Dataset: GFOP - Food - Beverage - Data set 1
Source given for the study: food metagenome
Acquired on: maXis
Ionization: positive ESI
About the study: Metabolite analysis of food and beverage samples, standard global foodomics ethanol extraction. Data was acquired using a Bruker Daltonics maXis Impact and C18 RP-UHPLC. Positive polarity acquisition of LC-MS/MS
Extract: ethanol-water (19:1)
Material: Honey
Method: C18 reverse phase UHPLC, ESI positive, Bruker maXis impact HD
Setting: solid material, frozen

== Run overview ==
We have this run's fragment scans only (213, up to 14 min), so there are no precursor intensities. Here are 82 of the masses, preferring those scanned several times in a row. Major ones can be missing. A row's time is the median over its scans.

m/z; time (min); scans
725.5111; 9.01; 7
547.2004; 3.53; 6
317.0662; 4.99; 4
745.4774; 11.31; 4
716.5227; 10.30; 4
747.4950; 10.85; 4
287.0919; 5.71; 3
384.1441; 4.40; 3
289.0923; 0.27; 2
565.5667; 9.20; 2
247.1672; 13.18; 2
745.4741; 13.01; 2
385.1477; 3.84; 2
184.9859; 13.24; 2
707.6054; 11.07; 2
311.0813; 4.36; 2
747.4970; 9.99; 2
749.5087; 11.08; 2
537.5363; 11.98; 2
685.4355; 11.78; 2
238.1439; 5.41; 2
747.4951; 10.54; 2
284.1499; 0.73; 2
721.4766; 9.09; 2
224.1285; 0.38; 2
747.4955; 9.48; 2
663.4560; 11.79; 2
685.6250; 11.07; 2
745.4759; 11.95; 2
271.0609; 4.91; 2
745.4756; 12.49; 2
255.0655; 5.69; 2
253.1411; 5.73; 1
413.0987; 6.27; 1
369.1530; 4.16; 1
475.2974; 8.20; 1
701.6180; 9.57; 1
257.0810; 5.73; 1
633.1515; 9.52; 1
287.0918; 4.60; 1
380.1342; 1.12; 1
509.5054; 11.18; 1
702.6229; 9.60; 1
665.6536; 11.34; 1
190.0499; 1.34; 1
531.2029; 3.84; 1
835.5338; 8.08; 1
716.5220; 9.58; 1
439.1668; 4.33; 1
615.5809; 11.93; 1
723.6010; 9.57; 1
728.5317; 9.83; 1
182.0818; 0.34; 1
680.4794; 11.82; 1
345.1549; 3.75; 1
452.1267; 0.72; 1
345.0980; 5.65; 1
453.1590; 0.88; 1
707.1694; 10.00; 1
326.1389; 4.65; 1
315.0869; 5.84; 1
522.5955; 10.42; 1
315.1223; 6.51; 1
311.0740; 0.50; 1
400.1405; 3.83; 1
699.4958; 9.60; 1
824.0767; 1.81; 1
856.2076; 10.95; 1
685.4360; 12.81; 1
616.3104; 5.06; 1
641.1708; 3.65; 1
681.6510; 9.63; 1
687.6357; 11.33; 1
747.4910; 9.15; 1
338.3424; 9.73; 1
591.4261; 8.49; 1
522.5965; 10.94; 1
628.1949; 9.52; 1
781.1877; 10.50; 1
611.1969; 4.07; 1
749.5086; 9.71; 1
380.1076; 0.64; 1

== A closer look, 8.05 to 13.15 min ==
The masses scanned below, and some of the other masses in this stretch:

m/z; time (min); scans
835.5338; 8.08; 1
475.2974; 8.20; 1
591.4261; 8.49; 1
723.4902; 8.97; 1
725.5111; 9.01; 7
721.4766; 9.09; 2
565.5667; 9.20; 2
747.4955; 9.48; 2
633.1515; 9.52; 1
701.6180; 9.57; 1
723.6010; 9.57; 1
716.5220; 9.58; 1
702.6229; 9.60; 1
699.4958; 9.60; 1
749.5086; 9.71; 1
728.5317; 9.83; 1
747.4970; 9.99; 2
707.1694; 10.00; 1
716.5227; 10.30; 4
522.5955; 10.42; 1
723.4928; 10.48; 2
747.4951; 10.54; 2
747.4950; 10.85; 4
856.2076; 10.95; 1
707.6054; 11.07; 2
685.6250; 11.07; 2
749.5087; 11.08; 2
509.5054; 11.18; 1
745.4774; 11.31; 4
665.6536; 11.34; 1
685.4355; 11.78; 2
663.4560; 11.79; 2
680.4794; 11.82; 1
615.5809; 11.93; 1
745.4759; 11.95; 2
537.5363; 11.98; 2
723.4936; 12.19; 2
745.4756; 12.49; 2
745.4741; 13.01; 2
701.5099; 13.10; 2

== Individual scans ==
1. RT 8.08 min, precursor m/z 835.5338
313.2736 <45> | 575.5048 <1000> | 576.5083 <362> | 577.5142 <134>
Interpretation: A weak lead: PI 34:2, C43H79O13P, [M+H]+.
Fragment ions:
313.2736 = C19H37O3+
575.5048 = C37H67O4+

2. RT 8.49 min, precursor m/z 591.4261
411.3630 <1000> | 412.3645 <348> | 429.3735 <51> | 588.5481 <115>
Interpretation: Ion C35H59O7+, likely [M+H]+ of C35H58O7; structure open.
Fragment ions:
411.3630 = C29H47O+
429.3735 = C29H49O2+
Candidates for C35H58O7 [M+H]+, with the chance of each:
CCC(CCC(C)C1CCC2C3C(=O)C=C4CC(OC5OC(CO)C(O)C(O)C5O)CCC4(C)C3CCC12C)C(C)C: 0.47
other: 0.53

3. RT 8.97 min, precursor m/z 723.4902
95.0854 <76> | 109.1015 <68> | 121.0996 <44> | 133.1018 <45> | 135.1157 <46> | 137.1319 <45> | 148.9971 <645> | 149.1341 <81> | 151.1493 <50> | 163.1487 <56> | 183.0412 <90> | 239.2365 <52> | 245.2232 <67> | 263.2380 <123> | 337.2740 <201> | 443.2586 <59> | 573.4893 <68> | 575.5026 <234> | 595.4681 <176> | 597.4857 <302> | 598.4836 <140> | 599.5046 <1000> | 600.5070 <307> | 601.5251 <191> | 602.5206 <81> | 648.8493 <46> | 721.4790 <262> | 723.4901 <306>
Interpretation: [M+Na]+ of C39H73O8P; a weak lead is 1-palmitoyl-2-linoleoyl-glycero-3-phosphoethanol, CCCCCC=CCC=CCCCCCCCC(=O)OC(COC(=O)CCCCCCCCCCCCCCC)COP(=O)(O)OCC or something close to it.
Fragment ions:
95.0854 = C7H11+
109.1015 = C8H13+
133.1018 = C10H13+
137.1319 = C10H17+
148.9971 = C2H7NaO4P+
151.1493 = C11H19+
163.1487 = C12H19+
239.2365 = C16H31O+
263.2380 = C18H31O+
337.2740 = C21H37O3+
443.2586 = C23H40O6P+
599.5046 = C37H68NaO4+
723.4901 = C39H73NaO8P+ (precursor)

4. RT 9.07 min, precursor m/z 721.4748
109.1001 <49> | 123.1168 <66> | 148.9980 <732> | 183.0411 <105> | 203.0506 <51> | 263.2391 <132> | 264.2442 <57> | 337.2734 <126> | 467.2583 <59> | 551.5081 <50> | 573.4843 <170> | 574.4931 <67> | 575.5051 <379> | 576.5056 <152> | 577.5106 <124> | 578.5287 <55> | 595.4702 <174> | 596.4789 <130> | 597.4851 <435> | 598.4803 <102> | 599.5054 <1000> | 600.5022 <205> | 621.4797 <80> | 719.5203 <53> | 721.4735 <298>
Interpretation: [M+Na]+ of C39H71O8P: CCC=CCC=CCC=CCCCCCCCC(=O)OC(COC(=O)CCCCCCCCCCCCCCC)COP(=O)(O)OCC, or an isomer much like it.
Fragment ions:
123.1168 = C9H15+
148.9980 = C2H7NaO4P+
467.2583 = C25H40O6P+
573.4843 = C35H66NaO4+
597.4851 = C37H66NaO4+
599.5054 = C37H68NaO4+
721.4735 = C39H71NaO8P+ (precursor)
Candidates for C39H71O8P [M+Na]+, with the chance of each:
CCC=CCC=CCC=CCCCCCCCC(=O)OC(COC(=O)CCCCCCCCCCCCCCC)COP(=O)(O)OCC: 0.31
CCCC=CCC=CCCCCCCCC(=O)OC(COC(=O)CCCCCCCC=CCCCCCCCC)COP(=O)(O)OCC: 0.04
CCC=CCC=CCC=CCCCCCCCCCC(=O)OC(COC(=O)CCCCCCCCCCCCC)COP(=O)(O)OCC: 0.03
other: 0.62

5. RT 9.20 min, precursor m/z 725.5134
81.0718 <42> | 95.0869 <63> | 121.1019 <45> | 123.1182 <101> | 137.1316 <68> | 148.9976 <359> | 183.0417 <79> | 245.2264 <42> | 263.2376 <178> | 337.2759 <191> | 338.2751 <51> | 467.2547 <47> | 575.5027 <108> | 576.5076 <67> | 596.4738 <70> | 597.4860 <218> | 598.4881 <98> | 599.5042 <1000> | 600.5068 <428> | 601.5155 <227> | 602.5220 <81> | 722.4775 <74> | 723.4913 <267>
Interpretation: Ion C41H74O8P+, likely [M+H]+ of C41H73O8P; structure open.
Fragment ions:
121.1019 = C9H13+
183.0417 = C5H12O5P+
245.2264 = C18H29+
263.2376 = C18H31O+
337.2759 = C21H37O3+
467.2547 = C25H40O6P+
575.5027 = C37H67O4+
599.5042 = C39H67O4+

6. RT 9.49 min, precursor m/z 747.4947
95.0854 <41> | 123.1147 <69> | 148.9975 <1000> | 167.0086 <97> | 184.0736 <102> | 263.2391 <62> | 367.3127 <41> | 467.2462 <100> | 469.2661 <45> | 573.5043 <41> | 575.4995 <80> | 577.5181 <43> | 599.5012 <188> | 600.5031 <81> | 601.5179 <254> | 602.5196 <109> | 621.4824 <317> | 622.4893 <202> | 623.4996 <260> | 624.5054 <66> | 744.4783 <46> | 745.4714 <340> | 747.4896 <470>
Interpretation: [M+Na]+ of C41H73O8P; a weak lead is CCCCCC=CCC=CCCCCCCCC(=O)OCC(COP(=O)(O)OCC)OC(=O)CCCCCCCC=CCC=CCCCCC or something close to it.
Fragment ions:
95.0854 = C7H11+
148.9975 = C2H7NaO4P+
167.0086 = C2H9NaO5P+
599.5012 = C37H68NaO4+
623.4996 = C39H68NaO4+
747.4896 = C41H73NaO8P+ (precursor)

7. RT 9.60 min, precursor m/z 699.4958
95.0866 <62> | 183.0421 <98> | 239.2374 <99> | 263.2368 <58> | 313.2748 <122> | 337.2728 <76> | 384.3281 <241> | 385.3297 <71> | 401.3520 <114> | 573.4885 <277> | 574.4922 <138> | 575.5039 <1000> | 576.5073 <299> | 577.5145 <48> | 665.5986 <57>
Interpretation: Best ion formula, uncertain: C39H72O8P+. This ion alone may not settle the call.
Fragment ions:
95.0866 = C7H11+
183.0421 = C5H12O5P+
239.2374 = C16H31O+
263.2368 = C18H31O+
313.2748 = C19H37O3+
573.4885 = C37H65O4+
575.5039 = C37H67O4+

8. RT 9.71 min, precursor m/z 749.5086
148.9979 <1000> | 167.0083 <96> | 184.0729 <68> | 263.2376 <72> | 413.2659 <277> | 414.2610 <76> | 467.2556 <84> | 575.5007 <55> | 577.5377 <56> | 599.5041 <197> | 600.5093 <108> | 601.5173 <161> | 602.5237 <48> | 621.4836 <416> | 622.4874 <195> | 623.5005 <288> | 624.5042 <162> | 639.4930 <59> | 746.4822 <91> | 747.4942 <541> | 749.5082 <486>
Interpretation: [M+Na]+ of C41H75O8P; a weak lead is CCCCCC=CCC=CCCCCCCCC(=O)OC(COC(=O)CCCCCCCC=CCCCCCCCC)COP(=O)(O)OCC or something close to it. Likely class: Glycerophospholipids.
Fragment ions:
148.9979 = C2H7NaO4P+
167.0083 = C2H9NaO5P+
263.2376 = C18H31O+
575.5007 = C35H68NaO4+
601.5173 = C37H70NaO4+
749.5082 = C41H75NaO8P+ (precursor)

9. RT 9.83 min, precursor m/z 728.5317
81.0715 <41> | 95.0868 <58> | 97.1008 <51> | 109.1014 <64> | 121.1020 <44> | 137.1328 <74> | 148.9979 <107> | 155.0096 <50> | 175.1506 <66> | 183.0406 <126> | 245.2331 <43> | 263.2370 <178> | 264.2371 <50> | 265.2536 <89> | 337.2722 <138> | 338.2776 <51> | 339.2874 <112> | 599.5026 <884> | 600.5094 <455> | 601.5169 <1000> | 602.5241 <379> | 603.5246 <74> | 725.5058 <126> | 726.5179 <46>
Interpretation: By mass alone: 137.1328 C10H17+, 109.1014 C8H13+, 97.1008 C7H13+.

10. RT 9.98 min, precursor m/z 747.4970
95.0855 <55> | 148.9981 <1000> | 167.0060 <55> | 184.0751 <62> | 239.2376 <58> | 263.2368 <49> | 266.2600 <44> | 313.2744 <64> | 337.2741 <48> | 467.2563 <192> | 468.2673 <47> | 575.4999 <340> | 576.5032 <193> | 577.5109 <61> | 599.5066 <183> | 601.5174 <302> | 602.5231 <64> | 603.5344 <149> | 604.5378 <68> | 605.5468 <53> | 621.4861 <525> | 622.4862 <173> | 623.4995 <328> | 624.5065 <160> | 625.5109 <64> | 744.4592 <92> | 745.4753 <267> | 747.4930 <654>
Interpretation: Ion C41H73NaO8P+, likely [M+Na]+ of C41H73O8P; structure open. This ion alone may not settle the call.
Fragment ions:
95.0855 = C7H11+
148.9981 = C2H7NaO4P+
239.2376 = C16H31O+
263.2368 = C18H31O+
313.2744 = C19H37O3+
337.2741 = C21H37O3+
575.4999 = C35H68NaO4+
599.5066 = C39H67O4+
601.5174 = C37H70NaO4+
623.4995 = C39H68NaO4+
747.4930 = C41H73NaO8P+ (precursor)

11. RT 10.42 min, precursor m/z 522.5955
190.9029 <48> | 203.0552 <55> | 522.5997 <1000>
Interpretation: Best ion formula, uncertain: C36H76N+.

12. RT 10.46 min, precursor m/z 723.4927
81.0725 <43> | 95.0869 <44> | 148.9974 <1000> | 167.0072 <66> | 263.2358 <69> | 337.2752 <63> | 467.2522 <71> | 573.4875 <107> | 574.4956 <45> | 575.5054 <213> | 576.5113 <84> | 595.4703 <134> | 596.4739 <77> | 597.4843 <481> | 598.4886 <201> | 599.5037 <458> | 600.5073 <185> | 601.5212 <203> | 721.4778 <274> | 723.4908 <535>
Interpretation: Candidate ion formulas, none certain: C39H73NaO8P+, score 0.24.

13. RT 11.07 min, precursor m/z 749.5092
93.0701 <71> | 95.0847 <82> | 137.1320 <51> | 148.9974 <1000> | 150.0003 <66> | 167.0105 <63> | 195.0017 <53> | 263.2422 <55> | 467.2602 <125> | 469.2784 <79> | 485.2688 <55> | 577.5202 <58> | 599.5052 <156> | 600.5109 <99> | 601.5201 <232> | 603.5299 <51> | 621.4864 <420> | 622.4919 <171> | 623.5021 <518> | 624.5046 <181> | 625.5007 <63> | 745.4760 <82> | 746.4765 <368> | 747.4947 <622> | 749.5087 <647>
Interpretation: [M+Na]+ of C41H75O8P; a weak lead is CCCCCC=CCC=CCCCCCCCC(=O)OC(COC(=O)CCCCCCCC=CCCCCCCCC)COP(=O)(O)OCC or something close to it. Likely class: Glycerophospholipids.
Fragment ions:
93.0701 = C7H9+
137.1320 = C10H17+
148.9974 = C2H7NaO4P+
485.2688 = C25H42O7P+
749.5087 = C41H75NaO8P+ (precursor)

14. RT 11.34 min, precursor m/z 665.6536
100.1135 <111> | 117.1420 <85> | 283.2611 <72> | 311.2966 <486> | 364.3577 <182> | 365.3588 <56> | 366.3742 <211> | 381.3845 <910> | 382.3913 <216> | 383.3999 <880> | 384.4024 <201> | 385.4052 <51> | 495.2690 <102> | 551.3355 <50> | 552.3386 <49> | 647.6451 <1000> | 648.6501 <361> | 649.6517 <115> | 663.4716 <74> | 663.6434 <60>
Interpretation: Ion C42H85N2O3+, likely [M+H]+ of C42H84N2O3; structure open.
Fragment ions:
311.2966 = C20H39O2+
364.3577 = C24H46NO+
366.3742 = C24H48NO+
381.3845 = C24H49N2O+
383.3999 = C24H51N2O+
647.6451 = C42H83N2O2+ (H2O lost)
Candidates for C42H84N2O3 [M+H]+, with the chance of each:
CCCCCCCCCCCCCCCCCC(=O)NCCCCCCNC(=O)CCCCCCCCCCC(O)CCCCCC (in silico): 0.19
other: 0.81

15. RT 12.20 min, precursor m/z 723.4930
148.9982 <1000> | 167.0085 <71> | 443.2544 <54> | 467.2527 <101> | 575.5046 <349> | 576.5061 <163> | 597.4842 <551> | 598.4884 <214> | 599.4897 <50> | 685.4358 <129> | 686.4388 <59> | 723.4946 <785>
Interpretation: [M+Na]+ of C39H73O8P; a weak lead is CCCCCC=CCC=CCCCCCCCC(=O)OCC(COP(=O)(O)OCC)OC(=O)CCCCCCCCCCCCCCC or something close to it. Likely class: Glycerophospholipids.
Fragment ions:
148.9982 = C2H7NaO4P+
167.0085 = C2H9NaO5P+
443.2544 = C21H41NaO6P+
467.2527 = C23H41NaO6P+
723.4946 = C39H73NaO8P+ (precursor)

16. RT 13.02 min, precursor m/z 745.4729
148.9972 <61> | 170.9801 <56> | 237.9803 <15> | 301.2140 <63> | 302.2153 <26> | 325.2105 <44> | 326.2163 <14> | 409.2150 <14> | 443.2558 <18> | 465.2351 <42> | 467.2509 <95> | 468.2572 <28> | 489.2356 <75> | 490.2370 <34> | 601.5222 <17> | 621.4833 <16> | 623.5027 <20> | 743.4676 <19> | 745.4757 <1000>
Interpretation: Best ion formula, uncertain: C41H69NaO8P+. The selected precursor is its M+2 isotope peak.

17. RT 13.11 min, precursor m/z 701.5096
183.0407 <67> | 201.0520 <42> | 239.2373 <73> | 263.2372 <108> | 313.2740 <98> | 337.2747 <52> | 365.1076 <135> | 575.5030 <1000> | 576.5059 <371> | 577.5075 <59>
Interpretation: [M+H]+ of C39H73O8P; a weak lead is 1-palmitoyl-2-linoleoyl-glycero-3-phosphoethanol, CCCCCC=CCC=CCCCCCCCC(=O)OC(COC(=O)CCCCCCCCCCCCCCC)COP(=O)(O)OCC or something close to it.
Fragment ions:
201.0520 = C5H14O6P+
239.2373 = C16H31O+
263.2372 = C18H31O+
313.2740 = C19H37O3+
337.2747 = C21H37O3+
575.5030 = C37H67O4+

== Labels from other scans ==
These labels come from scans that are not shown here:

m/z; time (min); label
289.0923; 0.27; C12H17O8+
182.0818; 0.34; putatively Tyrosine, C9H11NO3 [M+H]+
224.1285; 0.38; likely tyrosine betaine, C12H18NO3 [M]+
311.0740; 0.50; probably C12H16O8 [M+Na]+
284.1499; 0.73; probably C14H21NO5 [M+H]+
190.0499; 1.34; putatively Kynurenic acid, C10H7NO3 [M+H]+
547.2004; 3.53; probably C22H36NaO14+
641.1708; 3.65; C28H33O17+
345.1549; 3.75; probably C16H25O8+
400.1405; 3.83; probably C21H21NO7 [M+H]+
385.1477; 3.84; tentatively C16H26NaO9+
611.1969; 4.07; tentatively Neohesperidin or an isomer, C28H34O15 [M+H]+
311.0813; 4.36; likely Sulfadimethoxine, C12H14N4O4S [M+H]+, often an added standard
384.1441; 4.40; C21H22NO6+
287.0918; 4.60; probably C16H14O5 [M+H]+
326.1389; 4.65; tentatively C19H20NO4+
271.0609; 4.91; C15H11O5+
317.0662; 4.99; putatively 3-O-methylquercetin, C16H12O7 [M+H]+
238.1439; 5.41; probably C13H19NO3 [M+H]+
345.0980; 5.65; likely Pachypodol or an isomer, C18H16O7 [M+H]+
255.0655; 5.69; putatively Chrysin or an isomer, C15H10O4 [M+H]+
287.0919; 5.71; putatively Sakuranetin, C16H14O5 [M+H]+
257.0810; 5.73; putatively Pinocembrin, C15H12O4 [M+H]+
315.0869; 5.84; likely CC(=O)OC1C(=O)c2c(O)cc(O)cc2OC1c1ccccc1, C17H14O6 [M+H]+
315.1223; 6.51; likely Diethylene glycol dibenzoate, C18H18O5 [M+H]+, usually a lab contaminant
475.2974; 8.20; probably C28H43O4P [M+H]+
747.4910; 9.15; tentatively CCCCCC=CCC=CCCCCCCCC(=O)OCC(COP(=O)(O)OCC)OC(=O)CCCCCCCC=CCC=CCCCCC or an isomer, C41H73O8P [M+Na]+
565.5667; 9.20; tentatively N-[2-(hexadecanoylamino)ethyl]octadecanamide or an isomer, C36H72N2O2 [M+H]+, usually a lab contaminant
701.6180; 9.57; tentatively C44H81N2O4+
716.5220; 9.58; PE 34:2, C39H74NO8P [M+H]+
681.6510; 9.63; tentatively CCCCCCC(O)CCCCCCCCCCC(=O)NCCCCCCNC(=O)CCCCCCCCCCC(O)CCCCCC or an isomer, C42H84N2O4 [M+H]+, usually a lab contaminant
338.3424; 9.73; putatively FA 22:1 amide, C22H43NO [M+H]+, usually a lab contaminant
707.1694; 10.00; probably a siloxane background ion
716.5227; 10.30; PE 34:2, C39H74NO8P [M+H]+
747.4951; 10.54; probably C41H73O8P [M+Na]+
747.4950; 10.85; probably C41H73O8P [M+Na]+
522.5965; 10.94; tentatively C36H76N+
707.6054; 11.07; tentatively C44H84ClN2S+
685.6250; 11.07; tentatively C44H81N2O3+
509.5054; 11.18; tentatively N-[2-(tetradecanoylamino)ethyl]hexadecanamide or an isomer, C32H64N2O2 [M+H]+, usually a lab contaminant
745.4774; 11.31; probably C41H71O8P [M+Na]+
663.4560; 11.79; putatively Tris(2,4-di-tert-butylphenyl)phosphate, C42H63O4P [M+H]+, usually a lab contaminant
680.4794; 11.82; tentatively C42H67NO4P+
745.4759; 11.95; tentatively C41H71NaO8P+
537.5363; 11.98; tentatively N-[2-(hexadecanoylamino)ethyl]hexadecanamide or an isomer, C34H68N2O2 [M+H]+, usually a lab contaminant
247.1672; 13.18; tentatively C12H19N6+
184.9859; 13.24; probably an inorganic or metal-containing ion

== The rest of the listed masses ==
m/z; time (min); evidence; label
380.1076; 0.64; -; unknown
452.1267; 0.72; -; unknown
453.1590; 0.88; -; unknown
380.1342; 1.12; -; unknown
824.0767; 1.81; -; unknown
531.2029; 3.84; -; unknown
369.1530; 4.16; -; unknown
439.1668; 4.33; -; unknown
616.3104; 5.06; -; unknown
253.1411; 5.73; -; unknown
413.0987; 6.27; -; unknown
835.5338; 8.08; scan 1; tentatively PI 34:2, C43H79O13P [M+H]+
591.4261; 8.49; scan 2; probably C35H58O7 [M+H]+
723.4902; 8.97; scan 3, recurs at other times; tentatively 1-palmitoyl-2-linoleoyl-glycero-3-phosphoethanol or an isomer, C39H73O8P [M+Na]+ (perhaps background, or a peak's tail)
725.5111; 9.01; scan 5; probably C41H73O8P [M+H]+
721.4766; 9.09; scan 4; CCC=CCC=CCC=CCCCCCCCC(=O)OC(COC(=O)CCCCCCCCCCCCCCC)COP(=O)(O)OCC or an isomer, C39H71O8P [M+Na]+
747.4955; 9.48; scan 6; tentatively CCCCCC=CCC=CCCCCCCCC(=O)OCC(COP(=O)(O)OCC)OC(=O)CCCCCCCC=CCC=CCCCCC or an isomer, C41H73O8P [M+Na]+
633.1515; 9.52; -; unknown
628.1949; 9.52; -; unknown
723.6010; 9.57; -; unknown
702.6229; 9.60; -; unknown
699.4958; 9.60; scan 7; tentatively C39H72O8P+
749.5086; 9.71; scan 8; tentatively CCCCCC=CCC=CCCCCCCCC(=O)OC(COC(=O)CCCCCCCC=CCCCCCCCC)COP(=O)(O)OCC or an isomer, C41H75O8P [M+Na]+
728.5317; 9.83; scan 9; unknown
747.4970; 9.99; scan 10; probably C41H73O8P [M+Na]+
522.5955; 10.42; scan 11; tentatively C36H76N+
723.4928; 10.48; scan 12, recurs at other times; unknown (perhaps background, or a peak's tail)
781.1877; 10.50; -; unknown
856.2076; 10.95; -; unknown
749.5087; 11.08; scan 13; tentatively CCCCCC=CCC=CCCCCCCCC(=O)OC(COC(=O)CCCCCCCC=CCCCCCCCC)COP(=O)(O)OCC or an isomer, C41H75O8P [M+Na]+
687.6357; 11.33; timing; probably [M+Na]+ of the molecule that gives 665.6536 (C42H84N2O3)
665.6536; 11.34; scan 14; probably C42H84N2O3 [M+H]+
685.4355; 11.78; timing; probably [M+Na]+ of the molecule that gives 663.4560 (putatively Tris(2,4-di-tert-butylphenyl)phosphate), usually a lab contaminant
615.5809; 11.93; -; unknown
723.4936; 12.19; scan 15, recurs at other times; tentatively CCCCCC=CCC=CCCCCCCCC(=O)OCC(COP(=O)(O)OCC)OC(=O)CCCCCCCCCCCCCCC or an isomer, C39H73O8P [M+Na]+ (perhaps background, or a peak's tail)
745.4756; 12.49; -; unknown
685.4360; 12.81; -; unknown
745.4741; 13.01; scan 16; perhaps an isotope peak of C41H69NaO8P+
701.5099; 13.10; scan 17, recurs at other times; tentatively 1-palmitoyl-2-linoleoyl-glycero-3-phosphoethanol or an isomer, C39H73O8P [M+H]+ (perhaps background, or a peak's tail)

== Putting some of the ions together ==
- At 11.34 min, 2 masses probably come from one molecule, C42H84N2O3: 665.6536 [M+H]+ and 687.6357 [M+Na]+.
- At 11.79 min, 2 masses probably come from one molecule, putatively Tris(2,4-di-tert-butylphenyl)phosphate (C42H63O4P), usually a lab contaminant: 663.4560 [M+H]+ and 685.4355 [M+Na]+.